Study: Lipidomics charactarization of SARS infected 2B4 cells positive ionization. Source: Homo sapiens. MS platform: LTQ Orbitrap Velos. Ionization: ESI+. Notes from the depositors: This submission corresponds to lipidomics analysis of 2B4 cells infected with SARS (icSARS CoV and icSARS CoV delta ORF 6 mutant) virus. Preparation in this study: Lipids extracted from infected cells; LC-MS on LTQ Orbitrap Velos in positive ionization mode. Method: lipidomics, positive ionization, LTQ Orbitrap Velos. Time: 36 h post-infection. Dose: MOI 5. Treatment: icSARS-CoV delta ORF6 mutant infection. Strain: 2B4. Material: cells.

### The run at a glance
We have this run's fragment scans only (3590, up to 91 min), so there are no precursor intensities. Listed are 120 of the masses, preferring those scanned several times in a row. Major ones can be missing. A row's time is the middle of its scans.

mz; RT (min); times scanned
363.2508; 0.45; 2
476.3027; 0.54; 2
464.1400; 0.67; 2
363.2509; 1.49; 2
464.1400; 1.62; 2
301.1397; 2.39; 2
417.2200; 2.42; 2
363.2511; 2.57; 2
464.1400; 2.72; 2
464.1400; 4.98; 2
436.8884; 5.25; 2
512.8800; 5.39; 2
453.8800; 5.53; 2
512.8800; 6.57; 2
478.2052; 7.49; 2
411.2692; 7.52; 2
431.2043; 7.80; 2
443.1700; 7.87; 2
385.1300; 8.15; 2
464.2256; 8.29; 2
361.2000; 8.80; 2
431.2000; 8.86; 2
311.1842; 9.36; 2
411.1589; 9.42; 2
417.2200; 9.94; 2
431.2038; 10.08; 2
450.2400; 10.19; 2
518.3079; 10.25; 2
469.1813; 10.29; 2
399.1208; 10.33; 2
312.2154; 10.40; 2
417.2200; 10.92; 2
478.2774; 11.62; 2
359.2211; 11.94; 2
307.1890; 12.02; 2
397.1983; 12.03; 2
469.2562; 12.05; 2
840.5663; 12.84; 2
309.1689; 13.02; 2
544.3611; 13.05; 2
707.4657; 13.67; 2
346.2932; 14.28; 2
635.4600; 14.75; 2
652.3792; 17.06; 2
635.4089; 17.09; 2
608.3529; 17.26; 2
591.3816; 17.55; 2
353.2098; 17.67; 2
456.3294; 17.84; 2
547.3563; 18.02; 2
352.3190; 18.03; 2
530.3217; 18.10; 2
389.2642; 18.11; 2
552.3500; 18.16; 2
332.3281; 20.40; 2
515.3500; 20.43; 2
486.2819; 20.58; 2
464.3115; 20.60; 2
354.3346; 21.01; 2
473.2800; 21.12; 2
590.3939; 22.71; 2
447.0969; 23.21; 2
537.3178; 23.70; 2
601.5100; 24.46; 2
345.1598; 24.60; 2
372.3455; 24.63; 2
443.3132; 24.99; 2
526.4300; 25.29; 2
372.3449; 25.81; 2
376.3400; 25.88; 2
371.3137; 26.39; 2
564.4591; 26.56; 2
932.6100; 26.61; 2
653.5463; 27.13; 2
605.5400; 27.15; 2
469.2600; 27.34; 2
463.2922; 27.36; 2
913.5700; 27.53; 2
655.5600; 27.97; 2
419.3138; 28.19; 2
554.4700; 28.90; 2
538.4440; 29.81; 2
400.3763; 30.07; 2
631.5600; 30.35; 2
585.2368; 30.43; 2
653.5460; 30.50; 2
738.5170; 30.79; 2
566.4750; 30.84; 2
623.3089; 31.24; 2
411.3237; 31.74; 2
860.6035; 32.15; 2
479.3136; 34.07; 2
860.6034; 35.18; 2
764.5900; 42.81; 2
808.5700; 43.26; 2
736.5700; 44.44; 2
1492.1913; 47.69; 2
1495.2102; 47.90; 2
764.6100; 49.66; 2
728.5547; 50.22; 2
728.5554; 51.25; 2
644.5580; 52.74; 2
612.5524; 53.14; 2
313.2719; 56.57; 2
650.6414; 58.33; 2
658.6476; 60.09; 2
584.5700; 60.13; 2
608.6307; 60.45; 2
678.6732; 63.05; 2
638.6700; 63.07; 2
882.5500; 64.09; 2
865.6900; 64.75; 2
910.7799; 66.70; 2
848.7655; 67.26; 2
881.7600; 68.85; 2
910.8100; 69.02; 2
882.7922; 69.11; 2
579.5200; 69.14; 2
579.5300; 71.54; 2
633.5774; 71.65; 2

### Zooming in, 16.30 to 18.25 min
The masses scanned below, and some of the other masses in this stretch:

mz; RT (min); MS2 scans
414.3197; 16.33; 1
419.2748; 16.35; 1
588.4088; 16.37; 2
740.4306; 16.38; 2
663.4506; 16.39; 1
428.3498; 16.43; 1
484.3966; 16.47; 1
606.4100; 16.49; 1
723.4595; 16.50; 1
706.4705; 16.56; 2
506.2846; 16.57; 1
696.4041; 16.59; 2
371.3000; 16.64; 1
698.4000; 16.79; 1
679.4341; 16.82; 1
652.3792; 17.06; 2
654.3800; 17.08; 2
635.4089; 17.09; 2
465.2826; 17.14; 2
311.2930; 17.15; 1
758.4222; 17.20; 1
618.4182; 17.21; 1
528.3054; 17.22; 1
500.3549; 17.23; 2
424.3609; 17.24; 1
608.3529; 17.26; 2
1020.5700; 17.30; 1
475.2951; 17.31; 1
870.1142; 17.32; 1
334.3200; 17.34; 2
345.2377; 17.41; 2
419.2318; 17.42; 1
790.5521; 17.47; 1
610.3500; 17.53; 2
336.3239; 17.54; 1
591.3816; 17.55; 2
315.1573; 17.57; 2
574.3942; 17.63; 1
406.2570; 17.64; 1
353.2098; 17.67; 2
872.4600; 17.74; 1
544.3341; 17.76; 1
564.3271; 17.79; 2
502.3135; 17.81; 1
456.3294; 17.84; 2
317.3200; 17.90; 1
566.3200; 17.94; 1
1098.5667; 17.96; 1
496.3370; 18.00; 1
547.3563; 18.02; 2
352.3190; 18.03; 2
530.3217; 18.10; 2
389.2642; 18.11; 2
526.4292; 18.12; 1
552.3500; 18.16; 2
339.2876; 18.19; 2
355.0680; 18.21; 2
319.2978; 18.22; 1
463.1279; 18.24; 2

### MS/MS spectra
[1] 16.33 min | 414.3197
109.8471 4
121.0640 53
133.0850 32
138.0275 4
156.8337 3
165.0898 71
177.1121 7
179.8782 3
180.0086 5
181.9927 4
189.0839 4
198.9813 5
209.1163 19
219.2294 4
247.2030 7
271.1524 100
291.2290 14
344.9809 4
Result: Likely formula C23H40O5 ([M+NH4]+, ion C23H44NO5+).
Assigned peaks: 121.0640 C8H9O+; 165.0898 C10H13O2+; 209.1163 C12H17O3+; 271.1524 C14H23O5+
Structure candidates for C23H40O5 [M+NH4]+, most likely first: CCCCCCC(C)(C)c1ccc(OCCOCCOCCOCCO)cc1 0.19; not listed 0.81

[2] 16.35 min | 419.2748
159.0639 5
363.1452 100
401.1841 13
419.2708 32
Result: Elutes with scan 1, and the two masses fit one molecule, C23H40O5, as [M+NH4]+ there and [M+Na]+ here. The ion is then C23H40NaO5+.

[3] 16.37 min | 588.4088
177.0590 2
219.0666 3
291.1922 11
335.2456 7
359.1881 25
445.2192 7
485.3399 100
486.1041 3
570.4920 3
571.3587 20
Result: Tentative composition C31H58NO9+. This scan alone may not settle the call. Much of the strong signal is not assigned to this ion.

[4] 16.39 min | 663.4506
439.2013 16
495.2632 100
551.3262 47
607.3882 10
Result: Neutral formula C42H63O4P ([M+H]+); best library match Tris(2,4-di-tert-butylphenyl)phosphate, SMILES CC(C)(C)c1ccc(OP(=O)(Oc2ccc(C(C)(C)C)cc2C(C)(C)C)Oc2ccc(C(C)(C)C)cc2C(C)(C)C)c(C(C)(C)C)c1. (Organic acids and derivatives > Organic phosphoric acids and derivatives).
Assigned peaks: 439.2013 C26H32O4P+; 495.2632 C30H40O4P+; 551.3262 C34H48O4P+; 607.3882 C38H56O4P+

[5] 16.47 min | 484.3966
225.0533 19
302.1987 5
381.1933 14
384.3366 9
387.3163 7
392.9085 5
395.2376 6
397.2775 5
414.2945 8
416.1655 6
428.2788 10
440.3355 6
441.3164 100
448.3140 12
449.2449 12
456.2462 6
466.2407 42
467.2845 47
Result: Tentative composition C28H54NO5+. This scan alone may not settle the call. Much of the strong signal is not assigned to this ion.

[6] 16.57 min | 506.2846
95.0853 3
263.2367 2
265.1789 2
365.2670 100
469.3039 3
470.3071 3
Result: Ion formula C24H45NO8P+; adduct and structure open. Likely class: Glycerophospholipids.
Assigned peaks: 365.2670 C22H37O4+

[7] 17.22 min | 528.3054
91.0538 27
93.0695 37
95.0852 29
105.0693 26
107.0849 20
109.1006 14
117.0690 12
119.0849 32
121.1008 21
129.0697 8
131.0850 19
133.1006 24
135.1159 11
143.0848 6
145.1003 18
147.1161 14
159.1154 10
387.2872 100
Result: lysophosphatidylethanolamine; LPE 22:5; C27H46NO7P; [M+H]+. The chain is known only by its carbons and double bonds.
Assigned peaks: 91.0538 C7H7+; 93.0695 C7H9+; 95.0852 C7H11+; 105.0693 C8H9+; 107.0849 C8H11+; 109.1006 C8H13+; 117.0690 C9H9+; 119.0849 C9H11+; 121.1008 C9H13+; 129.0697 C10H9+; 131.0850 C10H11+; 133.1006 C10H13+; 135.1159 C10H15+; 143.0848 C11H11+; 145.1003 C11H13+; 147.1161 C11H15+; 159.1154 C12H15+; 387.2872 C25H39O3+

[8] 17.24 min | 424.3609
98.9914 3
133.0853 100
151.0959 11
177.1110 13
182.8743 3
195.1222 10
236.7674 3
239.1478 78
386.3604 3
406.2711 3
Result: Likely Laureth-5, CCCCCCCCCCCCOCCOCCOCCOCCOCCO or a close isomer (C22H46O6, [M+NH4]+). Likely class: Organooxygen compounds.
Assigned peaks: 151.0959 C6H15O4+; 195.1222 C8H19O5+; 239.1478 C10H23O6+
Structure candidates for C22H46O6 [M+NH4]+, most likely first: Laureth-5, CCCCCCCCCCCCOCCOCCOCCOCCOCCO 0.44; CCCCCCCCCCC(C)OCCOCCOCCOCCOCCO 0.17; CCCCCCCCCC(CC)OCCOCCOCCOCCOCCO 0.04; CCCCCCCC(CCCC)OCCOCCOCCOCCOCCO 0.03; not listed 0.32

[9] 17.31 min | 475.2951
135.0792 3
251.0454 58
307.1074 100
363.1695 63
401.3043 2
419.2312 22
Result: Likely formula C28H43O4P ([M+H]+, ion C28H44O4P+). Likely class: Organic phosphoric acids and derivatives.
Assigned peaks: 251.0454 C12H12O4P+; 307.1074 C16H20O4P+; 363.1695 C20H28O4P+; 419.2312 C24H36O4P+
Structure candidates for C28H43O4P [M+H]+, most likely first: bis(2,4-ditert-butylphenyl) hydrogen phosphate, CC(C)(C)c1ccc(OP(=O)(O)Oc2ccc(C(C)(C)C)cc2C(C)(C)C)c(C(C)(C)C)c1 0.36; not listed 0.64

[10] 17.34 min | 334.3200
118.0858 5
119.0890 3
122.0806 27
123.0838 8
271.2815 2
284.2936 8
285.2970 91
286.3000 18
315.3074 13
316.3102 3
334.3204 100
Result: Small ions: 122.0806 C4H12NO3+, 118.0858 C5H12NO2+.

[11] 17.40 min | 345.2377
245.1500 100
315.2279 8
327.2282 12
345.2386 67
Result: Precursor loses H2O to 327.2282. Formula candidates: C20H34NaO3+, score 0.36.

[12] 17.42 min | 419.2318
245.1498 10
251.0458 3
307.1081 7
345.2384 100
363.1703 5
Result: Tentative composition C24H36O4P+. May be an in-source fragment. Much of the strong signal is not assigned to this ion.

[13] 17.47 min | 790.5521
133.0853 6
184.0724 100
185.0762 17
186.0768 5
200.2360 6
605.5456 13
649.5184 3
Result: Likely formula C42H80NO10P ([M+H]+, ion C42H81NO10P+). Likely class: Glycerophospholipids.
Assigned peaks: 184.0724 C5H15NO4P+; 200.2360 C13H30N+; 605.5456 C39H73O4+

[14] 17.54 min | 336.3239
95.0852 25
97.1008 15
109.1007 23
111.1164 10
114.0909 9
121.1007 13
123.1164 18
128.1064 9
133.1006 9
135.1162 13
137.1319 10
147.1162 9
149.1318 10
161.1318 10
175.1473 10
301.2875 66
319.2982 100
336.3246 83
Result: Ion formula C22H42NO+; adduct and structure open.
Assigned peaks: 95.0852 C7H11+; 97.1008 C7H13+; 109.1007 C8H13+; 111.1164 C8H15+; 114.0909 C6H12NO+; 121.1007 C9H13+; 123.1164 C9H15+; 128.1064 C7H14NO+; 133.1006 C10H13+; 135.1162 C10H15+; 137.1319 C10H17+; 147.1162 C11H15+; 149.1318 C11H17+; 161.1318 C12H17+; 175.1473 C13H19+; 301.2875 C22H37+; 319.2982 C22H39O+; 336.3246 precursor

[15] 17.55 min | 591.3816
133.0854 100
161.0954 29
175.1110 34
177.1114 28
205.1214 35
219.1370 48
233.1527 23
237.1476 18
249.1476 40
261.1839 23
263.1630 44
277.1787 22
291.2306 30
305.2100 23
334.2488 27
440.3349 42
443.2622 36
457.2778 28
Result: Formula candidates: C29H55N2O10+, score 0.53. The first would be C29H51NO10 as [M+NH4]+. Assuming C29H55N2O10+: peaks explained: 457.2778 C24H41O8+, 443.2622 C23H39O8+, 440.3349 C25H46NO5+, 305.2100 C19H29O3+, 291.2306 C19H31O2+, 277.1787 C17H25O3+, 263.1630 C16H23O3+, 261.1839 C17H25O2+, 249.1476 C15H21O3+, 237.1476 C14H21O3+, 233.1527 C15H21O2+, 219.1370 C14H19O2+, 205.1214 C13H17O2+, 177.1114 C8H17O4+, 175.1110 C12H15O+, 161.0954 C11H13O+, 133.0854 C6H13O3+.

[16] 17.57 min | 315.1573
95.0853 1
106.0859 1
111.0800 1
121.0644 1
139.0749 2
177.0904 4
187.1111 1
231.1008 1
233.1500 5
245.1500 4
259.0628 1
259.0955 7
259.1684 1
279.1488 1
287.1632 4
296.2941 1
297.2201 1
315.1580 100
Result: Tentative composition C19H23O4+. This scan alone may not settle the call.
Assigned peaks: 95.0853 C7H11+; 111.0800 C7H11O+; 121.0644 C8H9O+; 139.0749 C8H11O2+; 177.0904 C11H13O2+; 187.1111 C13H15O+; 231.1008 C14H15O3+; 259.0955 C15H15O4+; 259.1684 C17H23O2+; 287.1632 C18H23O3+; 315.1580 precursor

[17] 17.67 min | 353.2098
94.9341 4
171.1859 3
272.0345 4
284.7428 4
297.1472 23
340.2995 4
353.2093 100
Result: Precursor loses C4H8 to 297.1472. Formula candidates: C23H29O3+, score 0.08.

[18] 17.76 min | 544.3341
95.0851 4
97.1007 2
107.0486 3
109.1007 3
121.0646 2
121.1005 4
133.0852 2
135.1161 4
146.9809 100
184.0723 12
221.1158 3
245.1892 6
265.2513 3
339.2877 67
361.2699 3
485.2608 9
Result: Likely formula C26H52NO7P ([M+Na]+, ion C26H52NNaO7P+). Likely class: Glycerophospholipids.
Assigned peaks: 146.9809 C2H5NaO4P+; 245.1892 C17H25O+; 339.2877 C21H39O3+; 485.2608 C23H43NaO7P+

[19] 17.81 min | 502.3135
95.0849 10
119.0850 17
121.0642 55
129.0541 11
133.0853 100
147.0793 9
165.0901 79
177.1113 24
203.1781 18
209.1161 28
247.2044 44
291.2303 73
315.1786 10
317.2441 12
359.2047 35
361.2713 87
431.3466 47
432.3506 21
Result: Formula candidates: C29H44NO6+, score 0.68. Assuming C29H44NO6+: fragments: 361.2713 C23H37O3+, 315.1786 C16H27O6+, 291.2303 C19H31O2+, 247.2044 C17H27O+, 209.1161 C12H17O3+, 203.1781 C15H23+, 165.0901 C10H13O2+, 147.0793 C10H11O+, 129.0541 C6H9O3+, 121.0642 C8H9O+, 119.0850 C9H11+, 95.0849 C7H11+.

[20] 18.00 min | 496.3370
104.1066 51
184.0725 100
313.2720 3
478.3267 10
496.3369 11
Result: LPC 16:0, C24H50NO7P, [M+H]+; lysophosphatidylcholine by its class-specific fragments. The spectrum gives chain length, not branching or attachment site.
Assigned peaks: 104.1066 C5H14NO+; 184.0725 C5H15NO4P+; 478.3267 C24H49NO6P+; 496.3369 precursor

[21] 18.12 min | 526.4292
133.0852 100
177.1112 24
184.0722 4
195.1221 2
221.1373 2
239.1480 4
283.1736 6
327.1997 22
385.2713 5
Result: Likely formula C27H56O8 ([M+NH4]+, ion C27H60NO8+). Likely class: Organooxygen compounds.
Assigned peaks: 239.1480 C10H23O6+; 283.1736 C12H27O7+; 327.1997 C14H31O8+
Structure candidates for C27H56O8 [M+NH4]+, most likely first: CCCCCCCCCCCCCOCCOCCOCCOCCOCCOCCOCCO 0.17; CCCCCCCCCCCC(C)OCCOCCOCCOCCOCCOCCOCCO (in silico) 0.09; not listed 0.74

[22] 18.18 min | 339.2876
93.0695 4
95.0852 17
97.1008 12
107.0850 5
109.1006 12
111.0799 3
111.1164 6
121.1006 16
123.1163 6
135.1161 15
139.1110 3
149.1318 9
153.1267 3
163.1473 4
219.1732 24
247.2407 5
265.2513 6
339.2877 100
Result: Ion formula C21H39O3+; adduct and structure open.
Assigned peaks: 93.0695 C7H9+; 95.0852 C7H11+; 97.1008 C7H13+; 107.0850 C8H11+; 109.1006 C8H13+; 111.0799 C7H11O+; 111.1164 C8H15+; 121.1006 C9H13+; 123.1163 C9H15+; 135.1161 C10H15+; 139.1110 C9H15O+; 149.1318 C11H17+; 153.1267 C10H17O+; 163.1473 C12H19+; 247.2407 C18H31+; 265.2513 C18H33O+; 339.2877 precursor

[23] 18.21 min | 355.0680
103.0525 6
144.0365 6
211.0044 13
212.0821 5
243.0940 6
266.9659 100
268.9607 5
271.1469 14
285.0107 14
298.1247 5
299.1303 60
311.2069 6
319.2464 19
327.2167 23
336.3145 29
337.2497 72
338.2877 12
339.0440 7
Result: Likely siloxane background ion. This scan alone may not settle the call.

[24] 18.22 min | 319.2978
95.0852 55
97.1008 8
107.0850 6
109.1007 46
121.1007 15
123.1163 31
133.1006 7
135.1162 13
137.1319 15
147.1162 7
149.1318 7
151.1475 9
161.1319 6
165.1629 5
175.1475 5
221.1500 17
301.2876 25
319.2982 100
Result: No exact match. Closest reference: FA 18:2 ([M+H-H2O]+ 263.2369), shifted by +56.0626 (+C4H8). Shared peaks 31, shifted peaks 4. Ion formula C22H39O+. Reads as C4H8 more (longer chain). The scaffold is a hypothesis.
Assigned peaks: 95.0852 C7H11+; 97.1008 C7H13+; 107.0850 C8H11+; 109.1007 C8H13+; 121.1007 C9H13+; 123.1163 C9H15+; 133.1006 C10H13+; 135.1162 C10H15+; 137.1319 C10H17+; 147.1162 C11H15+; 149.1318 C11H17+; 151.1475 C11H19+; 161.1319 C12H17+; 165.1629 C12H21+; 175.1475 C13H19+; 301.2876 C22H37+; 319.2982 precursor

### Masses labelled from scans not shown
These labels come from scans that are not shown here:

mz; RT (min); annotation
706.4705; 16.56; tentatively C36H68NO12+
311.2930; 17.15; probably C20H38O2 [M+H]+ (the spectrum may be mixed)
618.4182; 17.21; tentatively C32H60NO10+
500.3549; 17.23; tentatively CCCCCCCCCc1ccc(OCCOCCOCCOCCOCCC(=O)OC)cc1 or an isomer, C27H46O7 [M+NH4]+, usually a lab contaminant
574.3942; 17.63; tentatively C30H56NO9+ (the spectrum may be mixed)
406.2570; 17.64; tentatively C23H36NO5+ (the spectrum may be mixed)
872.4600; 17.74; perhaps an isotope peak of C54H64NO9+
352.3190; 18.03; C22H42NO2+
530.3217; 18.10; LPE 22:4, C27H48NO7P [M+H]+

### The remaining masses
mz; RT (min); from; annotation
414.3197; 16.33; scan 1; probably C23H40O5 [M+NH4]+
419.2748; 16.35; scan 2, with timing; probably [M+Na]+ of the molecule that gives 414.3197 (C23H40O5)
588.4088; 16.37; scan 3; tentatively C31H58NO9+ (the spectrum may be mixed)
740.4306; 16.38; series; likely an ethoxylated polymer, one of a series with steps of C2H4O
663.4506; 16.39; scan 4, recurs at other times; putatively Tris(2,4-di-tert-butylphenyl)phosphate, C42H63O4P [M+H]+, usually a lab contaminant (perhaps background, or a peak's tail)
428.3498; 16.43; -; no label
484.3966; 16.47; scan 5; tentatively C28H54NO5+ (the spectrum may be mixed)
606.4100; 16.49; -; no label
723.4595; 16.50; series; likely an ethoxylated polymer, one of a series with steps of C2H4O
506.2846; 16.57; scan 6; C24H45NO8P+
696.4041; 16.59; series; likely an ethoxylated polymer, one of a series with steps of C2H4O
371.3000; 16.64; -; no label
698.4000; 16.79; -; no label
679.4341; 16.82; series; likely an ethoxylated polymer, one of a series with steps of C2H4O
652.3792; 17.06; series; likely an ethoxylated polymer, one of a series with steps of C2H4O
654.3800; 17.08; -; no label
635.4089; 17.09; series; likely an ethoxylated polymer, one of a series with steps of C2H4O
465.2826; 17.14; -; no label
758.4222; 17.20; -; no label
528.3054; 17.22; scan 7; LPE 22:5, C27H46NO7P [M+H]+
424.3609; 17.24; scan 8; likely Laureth-5 or an isomer, C22H46O6 [M+NH4]+, usually a lab contaminant
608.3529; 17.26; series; likely an ethoxylated polymer, one of a series with steps of C2H4O
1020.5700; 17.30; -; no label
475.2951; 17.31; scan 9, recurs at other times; probably C28H43O4P [M+H]+ (perhaps background, or a peak's tail)
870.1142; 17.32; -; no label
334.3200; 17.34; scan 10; no label
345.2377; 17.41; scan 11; no label
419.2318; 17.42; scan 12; tentatively C24H36O4P+ (the spectrum may be mixed)
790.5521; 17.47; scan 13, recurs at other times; probably C42H80NO10P [M+H]+ (perhaps background, or a peak's tail)
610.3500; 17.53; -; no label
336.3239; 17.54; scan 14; C22H42NO+
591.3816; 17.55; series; likely an ethoxylated polymer, one of a series with steps of C2H4O
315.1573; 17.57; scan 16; tentatively C19H23O4+
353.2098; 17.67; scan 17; no label
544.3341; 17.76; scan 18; probably C26H52NO7P [M+Na]+
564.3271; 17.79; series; likely an ethoxylated polymer, one of a series with steps of C2H4O
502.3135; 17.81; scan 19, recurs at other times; no label (perhaps background, or a peak's tail)
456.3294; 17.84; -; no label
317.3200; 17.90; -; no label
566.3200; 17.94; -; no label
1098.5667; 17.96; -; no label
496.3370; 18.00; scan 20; LPC 16:0, C24H50NO7P [M+H]+
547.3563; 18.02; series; likely an ethoxylated polymer, one of a series with steps of C2H4O
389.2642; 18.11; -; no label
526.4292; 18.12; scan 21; probably C27H56O8 [M+NH4]+
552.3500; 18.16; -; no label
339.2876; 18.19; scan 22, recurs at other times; C21H39O3+ (perhaps background, or a peak's tail)
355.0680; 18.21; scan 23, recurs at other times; probably a siloxane background ion (perhaps background, or a peak's tail)
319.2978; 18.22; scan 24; C22H39O+
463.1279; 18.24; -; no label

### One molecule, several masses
- At 16.33 min, 2 masses probably come from one molecule, C23H40O5: 414.3197 [M+NH4]+ and 419.2748 [M+Na]+.